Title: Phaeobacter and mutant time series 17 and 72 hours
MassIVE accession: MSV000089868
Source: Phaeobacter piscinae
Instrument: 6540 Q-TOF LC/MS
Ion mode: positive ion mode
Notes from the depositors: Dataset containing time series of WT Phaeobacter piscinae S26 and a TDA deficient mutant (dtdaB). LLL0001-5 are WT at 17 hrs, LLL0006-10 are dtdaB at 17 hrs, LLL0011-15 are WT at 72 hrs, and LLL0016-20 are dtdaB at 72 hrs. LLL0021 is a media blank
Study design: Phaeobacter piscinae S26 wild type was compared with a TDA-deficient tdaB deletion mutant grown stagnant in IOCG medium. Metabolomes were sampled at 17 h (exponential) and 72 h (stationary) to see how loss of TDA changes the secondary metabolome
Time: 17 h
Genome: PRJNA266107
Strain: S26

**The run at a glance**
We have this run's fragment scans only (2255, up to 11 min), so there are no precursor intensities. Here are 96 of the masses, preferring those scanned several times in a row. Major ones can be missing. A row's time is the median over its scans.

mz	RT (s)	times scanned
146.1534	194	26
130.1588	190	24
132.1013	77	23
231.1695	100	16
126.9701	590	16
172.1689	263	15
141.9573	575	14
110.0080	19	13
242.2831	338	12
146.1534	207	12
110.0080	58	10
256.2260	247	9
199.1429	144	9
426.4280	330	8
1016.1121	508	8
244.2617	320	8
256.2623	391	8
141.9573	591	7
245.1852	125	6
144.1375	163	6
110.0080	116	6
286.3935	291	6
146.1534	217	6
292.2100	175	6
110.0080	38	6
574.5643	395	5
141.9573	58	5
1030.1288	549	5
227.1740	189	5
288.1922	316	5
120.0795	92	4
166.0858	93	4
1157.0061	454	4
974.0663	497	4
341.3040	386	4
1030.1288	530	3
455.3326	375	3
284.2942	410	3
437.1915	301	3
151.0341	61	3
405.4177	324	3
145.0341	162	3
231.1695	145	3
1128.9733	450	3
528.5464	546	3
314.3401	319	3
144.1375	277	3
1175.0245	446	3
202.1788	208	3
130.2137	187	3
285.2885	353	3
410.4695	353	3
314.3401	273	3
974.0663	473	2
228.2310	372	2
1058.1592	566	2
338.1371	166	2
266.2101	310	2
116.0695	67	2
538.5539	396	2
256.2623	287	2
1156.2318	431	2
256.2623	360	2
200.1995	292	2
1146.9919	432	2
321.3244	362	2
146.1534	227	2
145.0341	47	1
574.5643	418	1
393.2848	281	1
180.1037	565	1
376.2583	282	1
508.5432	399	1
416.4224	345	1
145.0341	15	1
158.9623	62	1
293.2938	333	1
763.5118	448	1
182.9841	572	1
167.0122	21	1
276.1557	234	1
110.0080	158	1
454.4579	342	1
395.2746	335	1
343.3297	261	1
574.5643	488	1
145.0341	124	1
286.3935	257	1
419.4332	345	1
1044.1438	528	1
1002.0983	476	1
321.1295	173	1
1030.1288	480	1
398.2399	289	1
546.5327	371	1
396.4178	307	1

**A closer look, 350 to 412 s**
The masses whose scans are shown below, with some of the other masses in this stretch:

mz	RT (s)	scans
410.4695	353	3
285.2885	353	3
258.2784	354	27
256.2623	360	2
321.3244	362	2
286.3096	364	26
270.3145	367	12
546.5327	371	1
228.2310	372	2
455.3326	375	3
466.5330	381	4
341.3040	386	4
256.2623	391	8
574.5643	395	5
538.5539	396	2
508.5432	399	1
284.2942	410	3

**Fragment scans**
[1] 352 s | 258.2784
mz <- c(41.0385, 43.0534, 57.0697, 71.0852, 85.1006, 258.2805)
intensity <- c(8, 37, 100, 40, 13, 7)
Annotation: Tentative composition C16H36NO+.
Fragment ions: 258.2805: C16H36NO+ (precursor); 85.1006: C6H13+; 71.0852: C5H11+; 57.0697: C4H9+; 43.0534: C3H7+; 41.0385: C3H5+

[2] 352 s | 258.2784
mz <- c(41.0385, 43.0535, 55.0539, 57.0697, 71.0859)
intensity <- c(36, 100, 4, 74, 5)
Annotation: The ion is C16H36NO+.
Fragment ions: 71.0859: C5H11+; 57.0697: C4H9+; 43.0535: C3H7+; 41.0385: C3H5+

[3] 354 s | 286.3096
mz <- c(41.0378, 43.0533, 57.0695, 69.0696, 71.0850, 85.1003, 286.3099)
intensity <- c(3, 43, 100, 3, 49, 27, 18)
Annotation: The ion is C18H40NO+.
Fragment ions: 286.3099: C18H40NO+ (precursor); 85.1003: C6H13+; 71.0850: C5H11+; 57.0695: C4H9+; 43.0533: C3H7+

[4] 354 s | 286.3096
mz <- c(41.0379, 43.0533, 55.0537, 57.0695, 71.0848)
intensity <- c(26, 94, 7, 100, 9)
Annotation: The ion is C18H40NO+.
Fragment ions: 71.0848: C5H11+; 57.0695: C4H9+; 55.0537: C4H7+; 43.0533: C3H7+; 41.0379: C3H5+

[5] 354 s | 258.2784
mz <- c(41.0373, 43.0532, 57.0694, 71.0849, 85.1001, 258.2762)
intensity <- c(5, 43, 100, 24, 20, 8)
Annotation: The ion is C16H36NO+.
Fragment ions: 258.2762: C16H36NO+ (precursor); 85.1001: C6H13+; 71.0849: C5H11+; 57.0694: C4H9+; 43.0532: C3H7+

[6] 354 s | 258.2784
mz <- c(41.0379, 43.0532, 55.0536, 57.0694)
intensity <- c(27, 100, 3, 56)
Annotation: The ion is C16H36NO+.
Fragment ions: 57.0694: C4H9+; 43.0532: C3H7+; 41.0379: C3H5+

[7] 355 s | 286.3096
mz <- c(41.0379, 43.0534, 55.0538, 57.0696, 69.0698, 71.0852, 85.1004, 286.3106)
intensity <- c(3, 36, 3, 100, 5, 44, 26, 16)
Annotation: The ion is C18H40NO+.
Fragment ions: 286.3106: C18H40NO+ (precursor); 85.1004: C6H13+; 71.0852: C5H11+; 69.0698: C5H9+; 57.0696: C4H9+; 43.0534: C3H7+

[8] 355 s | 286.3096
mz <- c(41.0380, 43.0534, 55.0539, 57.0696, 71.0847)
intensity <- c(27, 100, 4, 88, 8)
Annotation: The ion is C18H40NO+.
Fragment ions: 71.0847: C5H11+; 57.0696: C4H9+; 55.0539: C4H7+; 43.0534: C3H7+; 41.0380: C3H5+

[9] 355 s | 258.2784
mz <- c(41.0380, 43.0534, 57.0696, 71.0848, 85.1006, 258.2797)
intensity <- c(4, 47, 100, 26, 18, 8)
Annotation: The ion is C16H36NO+.
Fragment ions: 258.2797: C16H36NO+ (precursor); 85.1006: C6H13+; 71.0848: C5H11+; 57.0696: C4H9+; 43.0534: C3H7+; 41.0380: C3H5+

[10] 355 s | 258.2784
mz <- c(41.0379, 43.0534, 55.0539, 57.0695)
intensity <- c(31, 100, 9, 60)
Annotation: The ion is C16H36NO+.
Fragment ions: 57.0695: C4H9+; 55.0539: C4H7+; 43.0534: C3H7+; 41.0379: C3H5+

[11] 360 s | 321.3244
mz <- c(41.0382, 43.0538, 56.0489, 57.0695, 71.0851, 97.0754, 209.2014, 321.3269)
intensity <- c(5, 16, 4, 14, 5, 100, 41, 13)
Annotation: C21H41N2+; most likely C21H41N2 as [M]+. No structure assigned. Class: Azoles.
Possible structures for C21H41N2 [M]+ (probability): 0.17 2-ethyl-1,3-dioctylimidazol-1-ium, CCCCCCCCn1cc[n+](CCCCCCCC)c1CC; 0.83 none of these
Fragment ions: 321.3269: C21H41N2+ (precursor); 209.2014: C13H25N2+; 97.0754: C5H9N2+; 71.0851: C5H11+; 57.0695: C4H9+; 43.0538: C3H7+; 41.0382: C3H5+

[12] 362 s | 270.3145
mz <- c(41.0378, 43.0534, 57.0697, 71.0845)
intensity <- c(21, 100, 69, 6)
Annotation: The ion is C18H40N+. A better scan would help confirm this.
Fragment ions: 71.0845: C5H11+; 57.0697: C4H9+; 43.0534: C3H7+; 41.0378: C3H5+

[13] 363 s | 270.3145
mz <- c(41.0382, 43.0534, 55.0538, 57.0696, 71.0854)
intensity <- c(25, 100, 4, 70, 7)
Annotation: The ion is C18H40N+. A better scan would help confirm this.
Fragment ions: 71.0854: C5H11+; 57.0696: C4H9+; 55.0538: C4H7+; 43.0534: C3H7+; 41.0382: C3H5+

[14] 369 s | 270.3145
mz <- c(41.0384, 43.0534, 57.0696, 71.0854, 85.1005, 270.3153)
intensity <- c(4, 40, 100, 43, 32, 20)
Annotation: The ion is C18H40N+.
Fragment ions: 270.3153: C18H40N+ (precursor); 85.1005: C6H13+; 71.0854: C5H11+; 57.0696: C4H9+; 43.0534: C3H7+; 41.0384: C3H5+

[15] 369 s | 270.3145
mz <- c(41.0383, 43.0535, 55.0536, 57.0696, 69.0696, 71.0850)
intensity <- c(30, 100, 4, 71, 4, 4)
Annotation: The ion is C18H40N+. A better scan would help confirm this.
Fragment ions: 71.0850: C5H11+; 57.0696: C4H9+; 43.0535: C3H7+; 41.0383: C3H5+

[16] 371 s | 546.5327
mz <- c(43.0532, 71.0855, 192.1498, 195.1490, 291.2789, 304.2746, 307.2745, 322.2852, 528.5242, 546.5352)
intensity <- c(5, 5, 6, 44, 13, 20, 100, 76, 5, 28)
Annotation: Fragments with one fitting formula: 43.0532 C3H7+. Candidate ion formulas, none certain: C35H68N3O+, score 0.16.

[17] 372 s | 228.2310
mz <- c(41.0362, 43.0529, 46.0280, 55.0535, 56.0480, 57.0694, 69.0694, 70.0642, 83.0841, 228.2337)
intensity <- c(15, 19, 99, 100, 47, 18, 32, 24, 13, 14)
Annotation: C14H30NO+; most likely C14H29NO as [M+H]+. No structure assigned.
Possible structures for C14H29NO [M+H]+ (probability): 0.18 N-tetradecylidenehydroxylamine, CCCCCCCCCCCCCC=NO; 0.04 N-tridecylmethanimine oxide, C=[N+]([O-])CCCCCCCCCCCCC; 0.78 none of these
Fragment ions: 228.2337: C14H30NO+ (precursor); 70.0642: C4H8N+; 69.0694: C5H9+; 57.0694: C4H9+; 55.0535: C4H7+; 46.0280: CH4NO+

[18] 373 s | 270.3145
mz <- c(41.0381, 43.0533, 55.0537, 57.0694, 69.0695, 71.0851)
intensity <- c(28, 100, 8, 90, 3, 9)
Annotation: The ion is C18H40N+. A better scan would help confirm this.
Fragment ions: 71.0851: C5H11+; 57.0694: C4H9+; 55.0537: C4H7+; 43.0533: C3H7+; 41.0381: C3H5+

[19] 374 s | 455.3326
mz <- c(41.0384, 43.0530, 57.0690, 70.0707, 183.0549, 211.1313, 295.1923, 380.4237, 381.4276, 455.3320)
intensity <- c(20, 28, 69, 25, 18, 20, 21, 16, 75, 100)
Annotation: Fragments with one fitting formula: 57.0690 C4H9+, 41.0384 C3H5+.

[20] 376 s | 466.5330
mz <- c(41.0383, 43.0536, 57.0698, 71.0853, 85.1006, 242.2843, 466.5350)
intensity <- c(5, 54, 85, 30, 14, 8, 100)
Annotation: The ion is C32H68N+.
Fragment ions: 466.5350: C32H68N+ (precursor); 242.2843: C16H36N+; 85.1006: C6H13+; 71.0853: C5H11+; 57.0698: C4H9+; 43.0536: C3H7+; 41.0383: C3H5+

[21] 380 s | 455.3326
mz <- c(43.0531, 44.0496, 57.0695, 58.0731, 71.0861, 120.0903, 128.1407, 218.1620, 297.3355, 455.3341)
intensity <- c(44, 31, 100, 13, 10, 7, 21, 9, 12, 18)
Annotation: Fragments with one fitting formula: 71.0861 C5H11+, 57.0695 C4H9+, 44.0496 C2H6N+, 43.0531 C3H7+.

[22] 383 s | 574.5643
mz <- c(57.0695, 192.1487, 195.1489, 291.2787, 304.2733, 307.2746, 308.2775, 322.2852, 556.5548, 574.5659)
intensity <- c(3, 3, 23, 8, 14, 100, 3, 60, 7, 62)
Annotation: Candidate ion formulas, none certain: C37H72N3O+, score 0.20.

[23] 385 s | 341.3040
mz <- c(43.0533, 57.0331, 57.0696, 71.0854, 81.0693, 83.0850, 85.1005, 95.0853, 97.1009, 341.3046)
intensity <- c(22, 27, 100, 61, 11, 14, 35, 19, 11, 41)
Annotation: Probably MG 18:0, C21H42O4, as [M+H-H2O]+.
Fragment ions: 341.3046: C21H41O3+ (precursor); 97.1009: C7H13+; 95.0853: C7H11+; 85.1005: C6H13+; 83.0850: C6H11+; 81.0693: C6H9+; 71.0854: C5H11+; 57.0696: C4H9+; 57.0331: C3H5O+; 43.0533: C3H7+

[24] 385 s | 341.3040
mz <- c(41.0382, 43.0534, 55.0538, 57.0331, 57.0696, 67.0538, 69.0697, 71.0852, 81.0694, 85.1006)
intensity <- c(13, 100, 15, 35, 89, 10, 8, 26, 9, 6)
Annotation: C21H41O3+; most likely C21H40O3 as [M+H]+. No structure assigned.
Possible structures for C21H40O3 [M+H]+ (probability): 0.33 Glycidyl stearate, CCCCCCCCCCCCCCCCCC(=O)OCC1CO1; 0.04 oxiran-2-ylmethyl 16-methylheptadecanoate, CC(C)CCCCCCCCCCCCCCC(=O)OCC1CO1; 0.04 oxiran-2-ylmethyl 2-octyldecanoate, CCCCCCCCC(CCCCCCCC)C(=O)OCC1CO1; 0.59 none of these
Fragment ions: 85.1006: C6H13+; 81.0694: C6H9+; 71.0852: C5H11+; 69.0697: C5H9+; 67.0538: C5H7+; 57.0696: C4H9+; 57.0331: C3H5O+; 55.0538: C4H7+; 43.0534: C3H7+; 41.0382: C3H5+

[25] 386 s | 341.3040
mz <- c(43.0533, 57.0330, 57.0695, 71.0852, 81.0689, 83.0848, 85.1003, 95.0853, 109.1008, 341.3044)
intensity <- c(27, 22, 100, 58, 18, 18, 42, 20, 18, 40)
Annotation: Probably MG 18:0, C21H42O4, as [M+H-H2O]+.
Fragment ions: 341.3044: C21H41O3+ (precursor); 109.1008: C8H13+; 95.0853: C7H11+; 85.1003: C6H13+; 83.0848: C6H11+; 81.0689: C6H9+; 71.0852: C5H11+; 57.0695: C4H9+; 57.0330: C3H5O+; 43.0533: C3H7+

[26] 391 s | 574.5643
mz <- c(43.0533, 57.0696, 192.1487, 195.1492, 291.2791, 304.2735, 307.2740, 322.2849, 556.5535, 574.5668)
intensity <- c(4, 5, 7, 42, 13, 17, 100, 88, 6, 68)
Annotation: Fragments with one fitting formula: 57.0696 C4H9+. Candidate ion formulas, none certain: C37H72N3O+, score 0.17.

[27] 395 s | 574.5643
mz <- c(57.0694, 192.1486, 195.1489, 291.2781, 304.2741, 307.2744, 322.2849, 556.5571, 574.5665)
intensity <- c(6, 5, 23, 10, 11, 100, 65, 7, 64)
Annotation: Fragments with one fitting formula: 57.0694 C4H9+. Candidate ion formulas, none certain: C37H72N3O+, score 0.34.

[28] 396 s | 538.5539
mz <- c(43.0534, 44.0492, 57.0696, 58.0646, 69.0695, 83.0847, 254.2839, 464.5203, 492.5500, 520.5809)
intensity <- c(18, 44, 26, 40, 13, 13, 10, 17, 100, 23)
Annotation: C35H72NO2+; most likely C35H71NO2 as [M+H]+. No structure assigned.
Fragment ions: 492.5500: C34H70N+; 464.5203: C32H66N+; 254.2839: C17H36N+; 83.0847: C6H11+; 69.0695: C5H9+; 58.0646: C3H8N+; 57.0696: C4H9+; 44.0492: C2H6N+; 43.0534: C3H7+

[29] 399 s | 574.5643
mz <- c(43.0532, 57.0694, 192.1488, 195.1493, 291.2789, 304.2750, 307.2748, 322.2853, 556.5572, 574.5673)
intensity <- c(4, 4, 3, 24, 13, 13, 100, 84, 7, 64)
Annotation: Candidate ion formulas, none certain: C37H72N3O+, score 0.17.

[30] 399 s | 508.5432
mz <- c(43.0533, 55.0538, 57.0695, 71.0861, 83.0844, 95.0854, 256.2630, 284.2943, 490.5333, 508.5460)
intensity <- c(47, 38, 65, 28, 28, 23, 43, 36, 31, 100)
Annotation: C34H70NO+; most likely C34H69NO as [M+H]+. No structure assigned.
Fragment ions: 508.5460: C34H70NO+ (precursor); 490.5333: C34H68N+; 284.2943: C18H38NO+; 256.2630: C16H34NO+; 95.0854: C7H11+; 83.0844: C6H11+; 71.0861: C5H11+; 57.0695: C4H9+; 55.0538: C4H7+; 43.0533: C3H7+

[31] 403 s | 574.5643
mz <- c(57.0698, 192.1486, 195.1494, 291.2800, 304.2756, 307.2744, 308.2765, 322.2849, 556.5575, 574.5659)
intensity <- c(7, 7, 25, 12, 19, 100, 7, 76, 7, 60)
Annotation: Fragments with one fitting formula: 57.0698 C4H9+. Candidate ion formulas, none certain: C37H72N3O+, score 0.22.

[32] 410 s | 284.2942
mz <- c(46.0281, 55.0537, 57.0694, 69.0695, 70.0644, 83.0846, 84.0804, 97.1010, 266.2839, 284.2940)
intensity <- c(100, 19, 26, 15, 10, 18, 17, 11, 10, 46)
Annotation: The ion is C18H38NO+. A better scan would help confirm this.
Possible structures for C18H37NO [M+H]+ (probability): 0.30 Dodecanamide, N-hexyl-, CCCCCCCCCCCC(=O)NCCCCCC; 0.03 N-hexadecylacetamide, CCCCCCCCCCCCCCCCNC(C)=O; 0.67 none of these
Fragment ions: 284.2940: C18H38NO+ (precursor); 266.2839: C18H36N+; 97.1010: C7H13+; 84.0804: C5H10N+; 83.0846: C6H11+; 70.0644: C4H8N+; 69.0695: C5H9+; 57.0694: C4H9+; 55.0537: C4H7+; 46.0281: CH4NO+

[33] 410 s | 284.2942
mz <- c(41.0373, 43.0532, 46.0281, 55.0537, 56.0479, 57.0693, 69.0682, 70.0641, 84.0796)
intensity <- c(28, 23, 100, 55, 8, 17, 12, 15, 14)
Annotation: C18H38NO+; most likely C18H37NO as [M+H]+. No structure assigned. A better scan would help confirm this.
Possible structures for C18H37NO [M+H]+ (probability): 0.33 Dodecanamide, N-hexyl-, CCCCCCCCCCCC(=O)NCCCCCC; 0.04 N-hexadecylacetamide, CCCCCCCCCCCCCCCCNC(C)=O; 0.63 none of these
Fragment ions: 84.0796: C5H10N+; 70.0641: C4H8N+; 57.0693: C4H9+; 55.0537: C4H7+; 46.0281: CH4NO+; 43.0532: C3H7+

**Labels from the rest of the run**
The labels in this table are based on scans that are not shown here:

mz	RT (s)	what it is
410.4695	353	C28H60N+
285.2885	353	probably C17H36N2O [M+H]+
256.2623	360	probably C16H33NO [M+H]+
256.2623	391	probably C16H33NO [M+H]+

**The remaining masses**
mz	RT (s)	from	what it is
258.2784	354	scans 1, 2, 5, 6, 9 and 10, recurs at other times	tentatively C16H36NO+ (perhaps background, or a peak's tail)
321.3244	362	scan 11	probably C21H41N2 [M]+
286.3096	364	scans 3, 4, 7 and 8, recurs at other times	C18H40NO+ (perhaps background, or a peak's tail)
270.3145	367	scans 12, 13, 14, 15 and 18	probably C18H40N+
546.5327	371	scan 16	unknown
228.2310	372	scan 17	probably C14H29NO [M+H]+
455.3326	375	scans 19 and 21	unknown
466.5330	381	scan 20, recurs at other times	C32H68N+ (perhaps background, or a peak's tail)
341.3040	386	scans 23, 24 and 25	likely MG 18:0, C21H42O4 [M+H-H2O]+
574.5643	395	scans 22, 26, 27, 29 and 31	unknown
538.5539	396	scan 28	probably C35H71NO2 [M+H]+
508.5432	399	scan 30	probably C34H69NO [M+H]+
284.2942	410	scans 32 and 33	probably C18H37NO [M+H]+